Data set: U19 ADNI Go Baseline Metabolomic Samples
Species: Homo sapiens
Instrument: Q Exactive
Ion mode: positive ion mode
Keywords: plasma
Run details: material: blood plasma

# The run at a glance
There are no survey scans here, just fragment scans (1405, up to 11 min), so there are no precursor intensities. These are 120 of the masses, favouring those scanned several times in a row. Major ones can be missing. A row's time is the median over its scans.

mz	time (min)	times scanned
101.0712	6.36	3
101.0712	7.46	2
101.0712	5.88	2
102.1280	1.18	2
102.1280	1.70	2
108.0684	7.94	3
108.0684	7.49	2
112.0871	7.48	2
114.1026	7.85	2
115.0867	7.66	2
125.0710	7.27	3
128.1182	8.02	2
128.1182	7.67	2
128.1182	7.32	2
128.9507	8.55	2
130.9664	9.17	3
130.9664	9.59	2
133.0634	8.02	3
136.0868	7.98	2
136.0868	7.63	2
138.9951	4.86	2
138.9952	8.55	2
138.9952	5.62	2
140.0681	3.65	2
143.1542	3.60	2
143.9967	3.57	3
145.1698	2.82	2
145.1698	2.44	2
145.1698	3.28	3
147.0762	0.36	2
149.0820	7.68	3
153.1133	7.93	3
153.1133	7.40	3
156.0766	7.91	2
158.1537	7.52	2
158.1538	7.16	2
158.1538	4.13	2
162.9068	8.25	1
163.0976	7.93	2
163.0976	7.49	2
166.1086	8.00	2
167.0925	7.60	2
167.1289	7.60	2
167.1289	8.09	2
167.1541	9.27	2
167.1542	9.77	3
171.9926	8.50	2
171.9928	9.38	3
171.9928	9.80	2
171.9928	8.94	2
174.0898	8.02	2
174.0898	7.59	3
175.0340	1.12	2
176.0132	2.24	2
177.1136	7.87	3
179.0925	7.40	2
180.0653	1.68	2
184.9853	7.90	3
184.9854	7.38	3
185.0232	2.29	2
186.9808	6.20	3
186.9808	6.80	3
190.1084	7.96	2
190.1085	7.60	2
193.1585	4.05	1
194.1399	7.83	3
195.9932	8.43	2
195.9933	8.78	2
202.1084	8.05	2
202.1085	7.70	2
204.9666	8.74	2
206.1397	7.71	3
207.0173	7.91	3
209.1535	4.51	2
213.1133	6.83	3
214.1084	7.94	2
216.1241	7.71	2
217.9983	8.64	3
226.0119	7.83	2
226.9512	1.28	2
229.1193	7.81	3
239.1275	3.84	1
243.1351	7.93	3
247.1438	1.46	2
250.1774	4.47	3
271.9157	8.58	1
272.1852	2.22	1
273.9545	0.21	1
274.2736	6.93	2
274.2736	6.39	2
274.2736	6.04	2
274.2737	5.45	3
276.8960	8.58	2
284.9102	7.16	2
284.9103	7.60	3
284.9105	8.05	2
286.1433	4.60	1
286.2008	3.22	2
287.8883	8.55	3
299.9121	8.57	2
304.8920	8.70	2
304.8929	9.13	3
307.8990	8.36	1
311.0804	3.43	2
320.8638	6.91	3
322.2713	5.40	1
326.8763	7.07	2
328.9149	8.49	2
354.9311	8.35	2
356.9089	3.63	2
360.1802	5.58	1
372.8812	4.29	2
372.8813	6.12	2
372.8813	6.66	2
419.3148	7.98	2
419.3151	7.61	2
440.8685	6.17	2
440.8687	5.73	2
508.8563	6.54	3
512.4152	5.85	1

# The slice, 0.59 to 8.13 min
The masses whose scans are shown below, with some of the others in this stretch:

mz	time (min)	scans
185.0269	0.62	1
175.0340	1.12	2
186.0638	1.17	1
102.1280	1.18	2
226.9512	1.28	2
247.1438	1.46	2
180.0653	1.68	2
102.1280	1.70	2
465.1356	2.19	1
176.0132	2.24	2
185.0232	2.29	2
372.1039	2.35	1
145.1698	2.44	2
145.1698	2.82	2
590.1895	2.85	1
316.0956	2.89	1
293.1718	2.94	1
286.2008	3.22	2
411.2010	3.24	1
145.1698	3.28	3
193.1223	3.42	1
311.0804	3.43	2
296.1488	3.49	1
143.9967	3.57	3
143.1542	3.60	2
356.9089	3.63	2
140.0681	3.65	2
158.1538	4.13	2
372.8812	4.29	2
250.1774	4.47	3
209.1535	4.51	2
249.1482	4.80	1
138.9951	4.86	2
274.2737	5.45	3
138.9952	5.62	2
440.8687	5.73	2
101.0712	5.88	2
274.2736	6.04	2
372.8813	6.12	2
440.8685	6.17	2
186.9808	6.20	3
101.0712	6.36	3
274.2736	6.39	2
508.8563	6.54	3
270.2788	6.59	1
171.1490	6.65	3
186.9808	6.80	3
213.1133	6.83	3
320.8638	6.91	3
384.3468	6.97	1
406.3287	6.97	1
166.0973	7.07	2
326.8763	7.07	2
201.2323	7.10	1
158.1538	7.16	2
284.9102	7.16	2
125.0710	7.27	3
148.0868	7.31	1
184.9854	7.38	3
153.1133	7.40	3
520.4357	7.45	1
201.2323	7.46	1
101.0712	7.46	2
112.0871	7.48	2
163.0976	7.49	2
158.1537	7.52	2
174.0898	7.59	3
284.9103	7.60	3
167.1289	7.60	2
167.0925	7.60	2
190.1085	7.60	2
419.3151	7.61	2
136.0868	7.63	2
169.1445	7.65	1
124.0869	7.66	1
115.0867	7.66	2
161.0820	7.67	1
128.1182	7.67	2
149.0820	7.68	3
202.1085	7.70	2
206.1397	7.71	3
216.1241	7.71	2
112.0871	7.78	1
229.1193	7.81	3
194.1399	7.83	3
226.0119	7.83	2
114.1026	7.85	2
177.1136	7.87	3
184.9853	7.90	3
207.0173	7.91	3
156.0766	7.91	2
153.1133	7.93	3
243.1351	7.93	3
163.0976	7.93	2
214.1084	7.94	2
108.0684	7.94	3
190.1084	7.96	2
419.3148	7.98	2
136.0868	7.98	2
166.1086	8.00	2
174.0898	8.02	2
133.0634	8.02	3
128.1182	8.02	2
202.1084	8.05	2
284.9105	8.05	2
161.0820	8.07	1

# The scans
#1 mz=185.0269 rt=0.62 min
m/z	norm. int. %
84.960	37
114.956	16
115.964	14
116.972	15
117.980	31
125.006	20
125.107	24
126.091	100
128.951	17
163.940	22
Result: Likely inorganic or metal-containing ion.

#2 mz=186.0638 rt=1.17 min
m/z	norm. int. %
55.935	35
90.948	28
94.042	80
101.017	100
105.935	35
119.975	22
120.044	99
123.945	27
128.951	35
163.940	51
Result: Formula: undetermined. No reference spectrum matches.

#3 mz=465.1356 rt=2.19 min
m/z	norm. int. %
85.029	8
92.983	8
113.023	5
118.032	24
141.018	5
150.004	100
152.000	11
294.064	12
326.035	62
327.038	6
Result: Fragments with one fitting formula: 141.018 C6H5O4+, 113.023 C5H5O3+, 85.029 C4H5O2+. Formula candidates: C18H29N2O8S2+ 0.21. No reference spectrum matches.

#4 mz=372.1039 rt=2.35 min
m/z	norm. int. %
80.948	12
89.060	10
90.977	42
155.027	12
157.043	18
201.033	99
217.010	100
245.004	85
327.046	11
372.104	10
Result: Mass differences fit C2H7N to 327.046. Formula candidates: C15H22N3O4S2+ 0.30. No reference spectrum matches.

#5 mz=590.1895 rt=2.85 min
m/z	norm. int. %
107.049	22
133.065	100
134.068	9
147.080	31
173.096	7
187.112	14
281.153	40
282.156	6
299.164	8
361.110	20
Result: Fragments with one fitting formula: 107.049 C7H7O+. Formula: undetermined. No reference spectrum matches.

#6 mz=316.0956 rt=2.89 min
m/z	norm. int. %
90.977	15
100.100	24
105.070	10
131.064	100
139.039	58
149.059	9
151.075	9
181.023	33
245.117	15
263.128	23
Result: Fragments with one fitting formula: 139.039 C7H7O3+, 105.070 C8H9+. Formula: undetermined. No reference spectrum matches.

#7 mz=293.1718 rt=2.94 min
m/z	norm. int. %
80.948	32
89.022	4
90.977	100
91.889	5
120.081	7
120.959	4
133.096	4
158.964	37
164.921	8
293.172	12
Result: Likely inorganic or metal-containing ion.

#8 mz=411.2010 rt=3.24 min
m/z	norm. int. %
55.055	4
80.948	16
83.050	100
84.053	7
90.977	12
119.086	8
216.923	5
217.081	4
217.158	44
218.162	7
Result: Best ion formula, uncertain: C21H31O8+. The call may need more than this one scan.
Assigned peaks:
83.050 C5H7O+
119.086 C9H11+
217.158 C15H21O+ loss of C6H10O7

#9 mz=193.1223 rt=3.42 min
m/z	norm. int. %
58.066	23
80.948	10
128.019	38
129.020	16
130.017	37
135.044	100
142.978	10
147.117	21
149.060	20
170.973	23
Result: Best ion formula, uncertain: C12H17O2+. This ion alone may not settle the call.
Assigned peaks:
135.044 C8H7O2+ loss of C4H10
147.117 C11H15+ loss of CH2O2
149.060 C9H9O2+ loss of C3H8

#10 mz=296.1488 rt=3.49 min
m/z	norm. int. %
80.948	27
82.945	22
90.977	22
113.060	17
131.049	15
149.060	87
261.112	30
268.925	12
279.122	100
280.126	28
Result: Mass differences fit NH3 to 279.122, H2O + NH3 to 261.112. Formula candidates: C15H22NO5+ 0.90. If right, neutral C15H18O5, [M+NH4]+. If C15H22NO5+: fragment formulas: 279.122 C15H19O5+, 261.112 C15H17O4+, 149.060 C9H9O2+, 131.049 C9H7O+, 113.060 C6H9O2+. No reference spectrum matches.

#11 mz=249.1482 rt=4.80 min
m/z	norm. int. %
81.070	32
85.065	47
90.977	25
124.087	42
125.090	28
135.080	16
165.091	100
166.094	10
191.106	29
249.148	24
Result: C15H21O3+; most likely C15H20O3 as [M+H]+. No structure assigned.
Ranked candidates for C15H20O3 [M+H]+:
0.32 Eugenyl isovalerate, C=CCc1ccc(OC(=O)CC(C)C)c(OC)c1
0.68 not listed
Assigned peaks:
81.070 C6H9+ loss of C9H12O3
85.065 C5H9O+ loss of C10H12O2
135.080 C9H11O+ loss of C6H10O2
165.091 C10H13O2+ loss of C5H8O
191.106 C12H15O2+ loss of C3H6O
249.148 precursor

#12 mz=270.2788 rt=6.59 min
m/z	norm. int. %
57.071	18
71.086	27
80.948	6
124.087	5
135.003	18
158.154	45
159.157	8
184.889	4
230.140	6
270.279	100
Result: C17H36NO+; most likely C17H35NO as [M+H]+. No structure assigned.
Ranked candidates for C17H35NO [M+H]+:
0.24 N,N-bis(2-ethylhexyl)formamide, CCCCC(CC)CN(C=O)CC(CC)CCCC
0.06 N-octylnonanamide, CCCCCCCCNC(=O)CCCCCCCC
0.04 N,N-dioctylformamide, CCCCCCCCN(C=O)CCCCCCCC
0.66 not listed
Assigned peaks:
57.071 C4H9+
71.086 C5H11+ loss of C12H25NO
158.154 C9H20NO+ loss of C8H16
270.279 precursor

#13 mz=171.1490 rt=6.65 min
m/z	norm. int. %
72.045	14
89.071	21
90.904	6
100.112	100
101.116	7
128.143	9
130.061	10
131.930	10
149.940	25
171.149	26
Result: C9H19N2O+; most likely C9H18N2O as [M+H]+. No structure assigned.
Ranked candidates for C9H18N2O [M+H]+:
0.21 2-amino-N-cyclohexylpropanamide, CC(N)C(=O)NC1CCCCC1
0.79 not listed
Assigned peaks:
72.045 C3H6NO+ loss of C6H13N
89.071 C3H9N2O+ loss of C6H10
100.112 C6H14N+ loss of C3H5NO
128.143 C8H18N+ loss of HNCO
171.149 precursor

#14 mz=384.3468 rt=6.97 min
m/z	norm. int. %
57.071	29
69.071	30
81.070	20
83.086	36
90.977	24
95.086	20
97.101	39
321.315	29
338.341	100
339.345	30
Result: C23H46NO3+; most likely C23H45NO3 as [M+H]+. No structure assigned.
Ranked candidates for C23H45NO3 [M+H]+:
0.14 23-amino-23-oxotricosanoic acid, NC(=O)CCCCCCCCCCCCCCCCCCCCCC(=O)O
0.86 not listed
Assigned peaks:
57.071 C4H9+
69.071 C5H9+
81.070 C6H9+
83.086 C6H11+
95.086 C7H11+
97.101 C7H13+
321.315 C22H41O+ loss of CH5NO2
338.341 C22H44NO+ loss of CH2O2

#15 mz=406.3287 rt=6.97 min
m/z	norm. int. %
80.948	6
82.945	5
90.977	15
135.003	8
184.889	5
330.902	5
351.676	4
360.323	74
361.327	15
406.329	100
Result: Elutes with scan 14, and together they fit one molecule, C23H45NO3, as [M+H]+ there and [M+Na]+ here. So this ion is probably C23H45NNaO3+.
Assigned peaks:
360.323 C22H43NNaO+ loss of CH2O2
406.329 precursor

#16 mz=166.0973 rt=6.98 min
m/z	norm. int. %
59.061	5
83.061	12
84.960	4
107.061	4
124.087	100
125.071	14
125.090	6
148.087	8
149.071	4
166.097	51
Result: C8H12N3O+; most likely C8H11N3O as [M+H]+. No structure assigned. Likely class: Organonitrogen compounds.
Ranked candidates for C8H11N3O [M+H]+:
0.05 N-(4,6-dimethylpyrimidin-2-yl)acetamide, CC(=O)Nc1nc(C)cc(C)n1
0.05 N-(2,5-dimethylpyrimidin-4-yl)acetamide, CC(=O)Nc1nc(C)ncc1C (in silico)
0.90 not listed
Assigned peaks:
59.061 C2H7N2+ loss of C6H5NO
83.061 C4H7N2+ loss of C4H5NO
107.061 C6H7N2+ loss of C2H5NO
124.087 C6H10N3+ loss of C2H2O
125.071 C6H9N2O+ loss of C2H3N
148.087 C8H10N3+ loss of H2O
149.071 C8H9N2O+ loss of NH3
166.097 precursor

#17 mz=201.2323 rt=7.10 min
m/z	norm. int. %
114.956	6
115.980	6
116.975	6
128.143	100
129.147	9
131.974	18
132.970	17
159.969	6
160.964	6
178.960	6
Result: C12H29N2+; most likely C12H28N2 as [M+H]+. No structure assigned. Likely class: Organonitrogen compounds.
Ranked candidates for C12H28N2 [M+H]+:
0.34 N,N,N',N'-tetraethylbutane-1,4-diamine, CCN(CC)CCCCN(CC)CC
0.66 not listed
Assigned peaks:
128.143 C8H18N+ loss of C4H11N

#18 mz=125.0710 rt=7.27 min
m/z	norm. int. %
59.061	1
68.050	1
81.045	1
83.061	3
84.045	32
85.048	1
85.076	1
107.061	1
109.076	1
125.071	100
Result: Composition C6H9N2O+; not identified further.
Assigned peaks:
68.050 C4H6N+ loss of C2H3NO
83.061 C4H7N2+ loss of C2H2O
84.045 C4H6NO+ loss of C2H3N
107.061 C6H7N2+ loss of H2O
125.071 precursor

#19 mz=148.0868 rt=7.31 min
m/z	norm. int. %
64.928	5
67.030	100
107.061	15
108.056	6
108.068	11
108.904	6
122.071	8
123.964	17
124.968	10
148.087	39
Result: Composition C8H10N3+; not identified further.
Assigned peaks:
67.030 C3H3N2+ loss of C5H7N
107.061 C6H7N2+ loss of C2H3N
108.056 C5H6N3+ loss of C3H4
108.068 C6H8N2+•
122.071 C6H8N3+ loss of C2H2
148.087 precursor

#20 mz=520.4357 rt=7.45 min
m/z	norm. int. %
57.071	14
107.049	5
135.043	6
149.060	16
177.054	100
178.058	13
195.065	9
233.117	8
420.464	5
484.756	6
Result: C32H58NO4+; most likely C32H54O4 as [M+NH4]+. No structure assigned.
Assigned peaks:
57.071 C4H9+
107.049 C7H7O+
135.043 C8H7O2+
149.060 C9H9O2+
177.054 C10H9O3+
195.065 C10H11O4+
233.117 C14H17O3+

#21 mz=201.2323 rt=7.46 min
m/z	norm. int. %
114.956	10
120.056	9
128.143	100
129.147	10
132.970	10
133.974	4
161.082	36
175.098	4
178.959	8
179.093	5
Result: C12H29N2+; most likely C12H28N2 as [M+H]+. No structure assigned. Likely class: Organonitrogen compounds.
Ranked candidates for C12H28N2 [M+H]+:
0.28 N,N,N',N'-tetraethylbutane-1,4-diamine, CCN(CC)CCCCN(CC)CC
0.72 not listed
Assigned peaks:
128.143 C8H18N+ loss of C4H11N

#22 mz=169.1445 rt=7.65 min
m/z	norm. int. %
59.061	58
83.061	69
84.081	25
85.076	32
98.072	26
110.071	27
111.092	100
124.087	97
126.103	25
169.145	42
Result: Composition C8H17N4+; not identified further.
Assigned peaks:
59.061 C2H7N2+ loss of C6H10N2
83.061 C4H7N2+ loss of C4H10N2
84.081 C5H10N+ loss of C3H7N3
85.076 C4H9N2+ loss of C4H8N2
98.072 C4H8N3+ loss of C4H9N
110.071 C5H8N3+ loss of C3H9N
111.092 C6H11N2+ loss of C2H6N2
124.087 C6H10N3+ loss of C2H7N
126.103 C6H12N3+ loss of C2H5N
169.145 precursor

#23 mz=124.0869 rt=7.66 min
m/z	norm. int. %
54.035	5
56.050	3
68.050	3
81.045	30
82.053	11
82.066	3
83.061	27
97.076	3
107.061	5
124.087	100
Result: Composition C6H10N3+; not identified further.
Assigned peaks:
54.035 C3H4N+ loss of C3H6N2
56.050 C3H6N+ loss of C3H4N2
68.050 C4H6N+ loss of C2H4N2
81.045 C4H5N2+ loss of C2H5N
82.066 C5H8N+ loss of CH2N2
83.061 C4H7N2+ loss of C2H3N
97.076 C5H9N2+ loss of HCN
107.061 C6H7N2+ loss of NH3
124.087 precursor

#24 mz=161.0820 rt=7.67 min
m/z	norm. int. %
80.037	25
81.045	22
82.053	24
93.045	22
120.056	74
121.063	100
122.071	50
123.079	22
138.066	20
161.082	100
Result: Composition C8H9N4+; not identified further.
Assigned peaks:
80.037 C4H4N2+•
81.045 C4H5N2+ loss of C4H4N2
93.045 C5H5N2+ loss of C3H4N2
120.056 C6H6N3+ loss of C2H3N
121.063 C6H7N3+•
122.071 C6H8N3+ loss of C2HN
161.082 precursor

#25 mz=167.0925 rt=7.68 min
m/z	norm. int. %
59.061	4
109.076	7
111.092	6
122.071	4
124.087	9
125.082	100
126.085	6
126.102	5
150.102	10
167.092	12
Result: Composition C7H11N4O+; not identified further. Likely class: Organonitrogen compounds.
Assigned peaks:
109.076 C6H9N2+ loss of CH2N2O
111.092 C6H11N2+ loss of CN2O
124.087 C6H10N3+ loss of HNCO
125.082 C5H9N4+ loss of C2H2O
167.092 precursor

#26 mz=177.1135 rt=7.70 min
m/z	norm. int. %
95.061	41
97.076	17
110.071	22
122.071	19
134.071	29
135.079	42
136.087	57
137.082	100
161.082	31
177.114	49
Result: Composition C9H13N4+; not identified further.
Assigned peaks:
95.061 C5H7N2+ loss of C4H6N2
97.076 C5H9N2+ loss of C4H4N2
110.071 C5H8N3+ loss of C4H5N
122.071 C6H8N3+ loss of C3H5N
134.071 C7H8N3+ loss of C2H5N
135.079 C7H9N3+•
136.087 C7H10N3+ loss of C2H3N
137.082 C6H9N4+ loss of C3H4
161.082 C8H9N4+ loss of CH4
177.114 precursor

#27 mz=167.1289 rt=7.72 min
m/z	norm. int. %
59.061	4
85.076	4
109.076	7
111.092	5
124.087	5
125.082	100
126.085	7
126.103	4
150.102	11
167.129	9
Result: Composition C8H15N4+; not identified further.
Assigned peaks:
109.076 C6H9N2+ loss of C2H6N2
111.092 C6H11N2+ loss of C2H4N2
124.087 C6H10N3+ loss of C2H5N
125.082 C5H9N4+ loss of C3H6
150.102 C8H12N3+ loss of NH3
167.129 precursor

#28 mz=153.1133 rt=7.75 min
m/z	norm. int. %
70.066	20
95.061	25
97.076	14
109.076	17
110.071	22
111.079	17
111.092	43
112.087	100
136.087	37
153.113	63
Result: Composition C7H13N4+; not identified further.
Assigned peaks:
70.066 C4H8N+ loss of C3H5N3
95.061 C5H7N2+ loss of C2H6N2
97.076 C5H9N2+ loss of C2H4N2
109.076 C6H9N2+ loss of CH4N2
110.071 C5H8N3+ loss of C2H5N
111.092 C6H11N2+ loss of CH2N2
112.087 C5H10N3+ loss of C2H3N
136.087 C7H10N3+ loss of NH3
153.113 precursor

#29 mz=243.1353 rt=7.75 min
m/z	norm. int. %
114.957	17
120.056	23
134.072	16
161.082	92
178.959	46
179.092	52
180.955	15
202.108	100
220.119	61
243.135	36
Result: Composition C12H15N6+; not identified further. This ion alone may not settle the call.
Assigned peaks:
120.056 C6H6N3+ loss of C6H9N3
134.072 C7H8N3+ loss of C5H7N3
161.082 C8H9N4+ loss of C4H6N2
202.108 C10H12N5+ loss of C2H3N
243.135 precursor

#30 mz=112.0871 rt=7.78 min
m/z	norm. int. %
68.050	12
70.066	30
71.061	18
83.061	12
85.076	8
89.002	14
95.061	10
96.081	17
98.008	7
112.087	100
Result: Composition C5H10N3+; not identified further.
Assigned peaks:
68.050 C4H6N+ loss of CH4N2
70.066 C4H8N+ loss of CH2N2
71.061 C3H7N2+ loss of C2H3N
83.061 C4H7N2+ loss of CH3N
85.076 C4H9N2+ loss of HCN
95.061 C5H7N2+ loss of NH3
112.087 precursor

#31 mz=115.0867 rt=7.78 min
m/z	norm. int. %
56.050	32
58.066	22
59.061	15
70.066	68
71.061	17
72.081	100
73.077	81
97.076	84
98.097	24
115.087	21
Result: C5H11N2O+; most likely C5H10N2O as [M+H]+. No structure assigned.
Assigned peaks:
56.050 C3H6N+ loss of C2H5NO
58.066 C3H8N+ loss of C2H3NO
59.061 C2H7N2+ loss of C3H4O
70.066 C4H8N+ loss of CH3NO
71.061 C3H7N2+ loss of C2H4O
72.081 C4H10N+ loss of HNCO
73.077 C3H9N2+ loss of C2H2O
97.076 C5H9N2+ loss of H2O
115.087 precursor

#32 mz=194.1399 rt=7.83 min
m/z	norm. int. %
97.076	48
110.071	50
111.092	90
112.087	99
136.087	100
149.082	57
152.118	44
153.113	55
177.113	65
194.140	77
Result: Composition C9H16N5+; not identified further.
Assigned peaks:
97.076 C5H9N2+ loss of C4H7N3
110.071 C5H8N3+ loss of C4H8N2
111.092 C6H11N2+ loss of C3H5N3
112.087 C5H10N3+ loss of C4H6N2
136.087 C7H10N3+ loss of C2H6N2
149.082 C7H9N4+ loss of C2H7N
152.118 C8H14N3+ loss of CH2N2
153.113 C7H13N4+ loss of C2H3N
194.140 precursor

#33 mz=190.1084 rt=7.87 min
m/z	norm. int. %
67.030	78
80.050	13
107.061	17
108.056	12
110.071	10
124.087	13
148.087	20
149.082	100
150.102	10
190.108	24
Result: Composition C9H12N5+; not identified further.
Assigned peaks:
67.030 C3H3N2+ loss of C6H9N3
80.050 C5H6N+ loss of C4H6N4
107.061 C6H7N2+ loss of C3H5N3
108.056 C5H6N3+ loss of C4H6N2
110.071 C5H8N3+ loss of C4H4N2
124.087 C6H10N3+ loss of C3H2N2
148.087 C8H10N3+ loss of CH2N2
149.082 C7H9N4+ loss of C2H3N
150.102 C8H12N3+ loss of CN2
190.108 precursor

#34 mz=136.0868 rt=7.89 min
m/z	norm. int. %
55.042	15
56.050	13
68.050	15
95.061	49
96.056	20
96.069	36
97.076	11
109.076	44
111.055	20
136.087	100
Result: Composition C7H10N3+; not identified further.
Assigned peaks:
56.050 C3H6N+ loss of C4H4N2
68.050 C4H6N+ loss of C3H4N2
95.061 C5H7N2+ loss of C2H3N
96.056 C4H6N3+ loss of C3H4
97.076 C5H9N2+ loss of C2HN
109.076 C6H9N2+ loss of HCN
136.087 precursor

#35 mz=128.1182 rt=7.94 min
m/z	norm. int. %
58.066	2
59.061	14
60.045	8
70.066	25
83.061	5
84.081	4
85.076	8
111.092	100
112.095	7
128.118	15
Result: Composition C6H14N3+; not identified further.
Ranked candidates for C6H13N3 [M+H]+:
0.10 2-(2-methyl-4,5-dihydroimidazol-1-yl)ethanamine, CC1=NCCN1CCN
0.90 not listed
Assigned peaks:
59.061 C2H7N2+ loss of C4H7N
70.066 C4H8N+ loss of C2H6N2
83.061 C4H7N2+ loss of C2H7N
84.081 C5H10N+ loss of CH4N2
85.076 C4H9N2+ loss of C2H5N
111.092 C6H11N2+ loss of NH3
128.118 precursor

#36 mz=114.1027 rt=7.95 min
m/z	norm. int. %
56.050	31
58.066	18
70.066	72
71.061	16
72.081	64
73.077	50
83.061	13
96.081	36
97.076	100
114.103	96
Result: Composition C5H12N3+; not identified further.
Assigned peaks:
56.050 C3H6N+ loss of C2H6N2
58.066 C3H8N+ loss of C2H4N2
70.066 C4H8N+ loss of CH4N2
71.061 C3H7N2+ loss of C2H5N
72.081 C4H10N+ loss of CH2N2
73.077 C3H9N2+ loss of C2H3N
83.061 C4H7N2+ loss of CH5N
97.076 C5H9N2+ loss of NH3
114.103 precursor

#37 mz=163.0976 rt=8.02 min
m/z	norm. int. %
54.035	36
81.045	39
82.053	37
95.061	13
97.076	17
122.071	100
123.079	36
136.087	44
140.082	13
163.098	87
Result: Composition C8H11N4+; not identified further.
Assigned peaks:
54.035 C3H4N+ loss of C5H7N3
81.045 C4H5N2+ loss of C4H6N2
95.061 C5H7N2+ loss of C3H4N2
97.076 C5H9N2+ loss of C3H2N2
122.071 C6H8N3+ loss of C2H3N
123.079 C6H9N3+•
136.087 C7H10N3+ loss of HCN
163.098 precursor

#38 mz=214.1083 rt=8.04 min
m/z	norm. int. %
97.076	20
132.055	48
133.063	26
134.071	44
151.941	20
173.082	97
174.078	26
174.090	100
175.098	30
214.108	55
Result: Composition C11H12N5+; not identified further.
Assigned peaks:
97.076 C5H9N2+ loss of C6H3N3
132.055 C7H6N3+ loss of C4H6N2
133.063 C7H7N3+•
134.071 C7H8N3+ loss of C4H4N2
173.082 C9H9N4+ loss of C2H3N
174.078 C8H8N5+ loss of C3H4
174.090 C9H10N4+•
175.098 C9H11N4+ loss of C2HN
214.108 precursor

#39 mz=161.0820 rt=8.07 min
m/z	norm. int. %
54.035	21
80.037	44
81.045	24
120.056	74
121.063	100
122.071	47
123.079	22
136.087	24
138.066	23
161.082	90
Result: Composition C8H9N4+; not identified further.
Assigned peaks:
54.035 C3H4N+ loss of C5H5N3
80.037 C4H4N2+•
81.045 C4H5N2+ loss of C4H4N2
120.056 C6H6N3+ loss of C2H3N
121.063 C6H7N3+•
122.071 C6H8N3+ loss of C2HN
161.082 precursor

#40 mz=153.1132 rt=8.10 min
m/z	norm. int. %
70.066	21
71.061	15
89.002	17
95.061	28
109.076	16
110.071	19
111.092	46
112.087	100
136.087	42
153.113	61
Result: Composition C7H13N4+; not identified further.
Assigned peaks:
70.066 C4H8N+ loss of C3H5N3
71.061 C3H7N2+ loss of C4H6N2
95.061 C5H7N2+ loss of C2H6N2
109.076 C6H9N2+ loss of CH4N2
110.071 C5H8N3+ loss of C2H5N
111.092 C6H11N2+ loss of CH2N2
112.087 C5H10N3+ loss of C2H3N
136.087 C7H10N3+ loss of NH3
153.113 precursor

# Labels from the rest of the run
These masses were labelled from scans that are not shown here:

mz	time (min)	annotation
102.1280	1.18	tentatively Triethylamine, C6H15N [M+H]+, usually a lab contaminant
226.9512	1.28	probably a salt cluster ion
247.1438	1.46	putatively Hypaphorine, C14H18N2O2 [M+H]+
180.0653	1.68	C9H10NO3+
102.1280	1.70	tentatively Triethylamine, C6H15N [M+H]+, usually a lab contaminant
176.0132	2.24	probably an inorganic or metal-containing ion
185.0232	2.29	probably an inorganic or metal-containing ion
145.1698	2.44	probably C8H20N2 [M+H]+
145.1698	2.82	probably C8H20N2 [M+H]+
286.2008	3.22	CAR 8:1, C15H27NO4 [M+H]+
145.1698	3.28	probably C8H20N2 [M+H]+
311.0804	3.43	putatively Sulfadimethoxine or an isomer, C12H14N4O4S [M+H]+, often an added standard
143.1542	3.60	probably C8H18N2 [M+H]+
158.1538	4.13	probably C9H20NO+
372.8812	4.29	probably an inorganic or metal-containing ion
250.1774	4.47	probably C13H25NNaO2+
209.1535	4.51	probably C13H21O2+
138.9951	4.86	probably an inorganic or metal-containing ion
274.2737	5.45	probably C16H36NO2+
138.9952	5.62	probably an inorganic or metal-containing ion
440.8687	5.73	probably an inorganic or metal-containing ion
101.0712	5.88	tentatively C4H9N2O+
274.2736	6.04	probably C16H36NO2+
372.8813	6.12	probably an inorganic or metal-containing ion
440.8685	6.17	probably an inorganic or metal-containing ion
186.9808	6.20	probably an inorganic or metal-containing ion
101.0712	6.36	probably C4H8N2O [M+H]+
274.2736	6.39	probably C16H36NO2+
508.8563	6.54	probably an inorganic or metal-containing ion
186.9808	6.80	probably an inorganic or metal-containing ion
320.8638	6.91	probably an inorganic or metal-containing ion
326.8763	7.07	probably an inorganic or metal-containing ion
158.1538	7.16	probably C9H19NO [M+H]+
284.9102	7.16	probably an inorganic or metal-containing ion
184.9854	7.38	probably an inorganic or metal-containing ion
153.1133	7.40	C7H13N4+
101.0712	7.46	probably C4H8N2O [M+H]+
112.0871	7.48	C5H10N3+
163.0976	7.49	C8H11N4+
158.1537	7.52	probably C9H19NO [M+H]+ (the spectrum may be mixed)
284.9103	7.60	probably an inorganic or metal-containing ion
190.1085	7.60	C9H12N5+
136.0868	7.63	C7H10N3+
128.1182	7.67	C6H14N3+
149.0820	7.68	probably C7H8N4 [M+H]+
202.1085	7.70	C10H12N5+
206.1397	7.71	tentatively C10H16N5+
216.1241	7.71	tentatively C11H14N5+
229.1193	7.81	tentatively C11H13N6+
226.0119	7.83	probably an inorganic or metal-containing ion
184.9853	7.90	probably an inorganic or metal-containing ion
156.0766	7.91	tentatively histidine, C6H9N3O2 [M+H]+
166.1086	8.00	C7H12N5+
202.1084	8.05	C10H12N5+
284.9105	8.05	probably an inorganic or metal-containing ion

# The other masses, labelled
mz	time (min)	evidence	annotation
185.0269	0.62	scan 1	probably an inorganic or metal-containing ion
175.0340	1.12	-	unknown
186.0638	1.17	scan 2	unknown
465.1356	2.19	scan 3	unknown
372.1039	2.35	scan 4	unknown
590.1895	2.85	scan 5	unknown
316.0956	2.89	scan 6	unknown
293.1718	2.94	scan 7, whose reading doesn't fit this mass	unknown
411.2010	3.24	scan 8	tentatively C21H31O8+
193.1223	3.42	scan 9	tentatively C12H17O2+
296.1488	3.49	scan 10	unknown
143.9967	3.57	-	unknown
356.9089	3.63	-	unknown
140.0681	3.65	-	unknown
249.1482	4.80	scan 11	probably C15H20O3 [M+H]+
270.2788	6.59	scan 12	probably C17H35NO [M+H]+
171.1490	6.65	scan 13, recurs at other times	probably C9H18N2O [M+H]+ (perhaps background, or a peak's tail)
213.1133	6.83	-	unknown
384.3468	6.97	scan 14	probably C23H45NO3 [M+H]+
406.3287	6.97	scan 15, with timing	probably [M+Na]+ of the molecule that gives 384.3468 (C23H45NO3)
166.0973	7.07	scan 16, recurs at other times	probably C8H11N3O [M+H]+ (perhaps background, or a peak's tail)
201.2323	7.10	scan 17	probably C12H28N2 [M+H]+
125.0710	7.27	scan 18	C6H9N2O+
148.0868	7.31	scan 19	C8H10N3+
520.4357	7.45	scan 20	probably C32H54O4 [M+NH4]+
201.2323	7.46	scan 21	probably C12H28N2 [M+H]+
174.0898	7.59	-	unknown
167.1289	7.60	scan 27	C8H15N4+
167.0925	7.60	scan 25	C7H11N4O+
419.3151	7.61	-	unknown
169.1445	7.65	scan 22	C8H17N4+
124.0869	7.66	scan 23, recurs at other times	C6H10N3+ (perhaps background, or a peak's tail)
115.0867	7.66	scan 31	probably C5H10N2O [M+H]+
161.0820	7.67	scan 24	C8H9N4+
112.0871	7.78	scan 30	C5H10N3+
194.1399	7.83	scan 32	C9H16N5+
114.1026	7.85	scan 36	C5H12N3+
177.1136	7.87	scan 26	C9H13N4+
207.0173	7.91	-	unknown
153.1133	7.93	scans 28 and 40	C7H13N4+
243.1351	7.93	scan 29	probably C12H15N6+
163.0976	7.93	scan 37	C8H11N4+
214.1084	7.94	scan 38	C11H12N5+
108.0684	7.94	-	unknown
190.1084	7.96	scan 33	C9H12N5+
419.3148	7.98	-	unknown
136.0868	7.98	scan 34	C7H10N3+
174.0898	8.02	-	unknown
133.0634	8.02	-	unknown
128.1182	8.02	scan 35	C6H14N3+
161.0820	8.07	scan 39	C8H9N4+

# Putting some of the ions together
- At 6.97 min, 2 masses probably come from one molecule, C23H45NO3: 384.3468 [M+H]+ and 406.3287 [M+Na]+.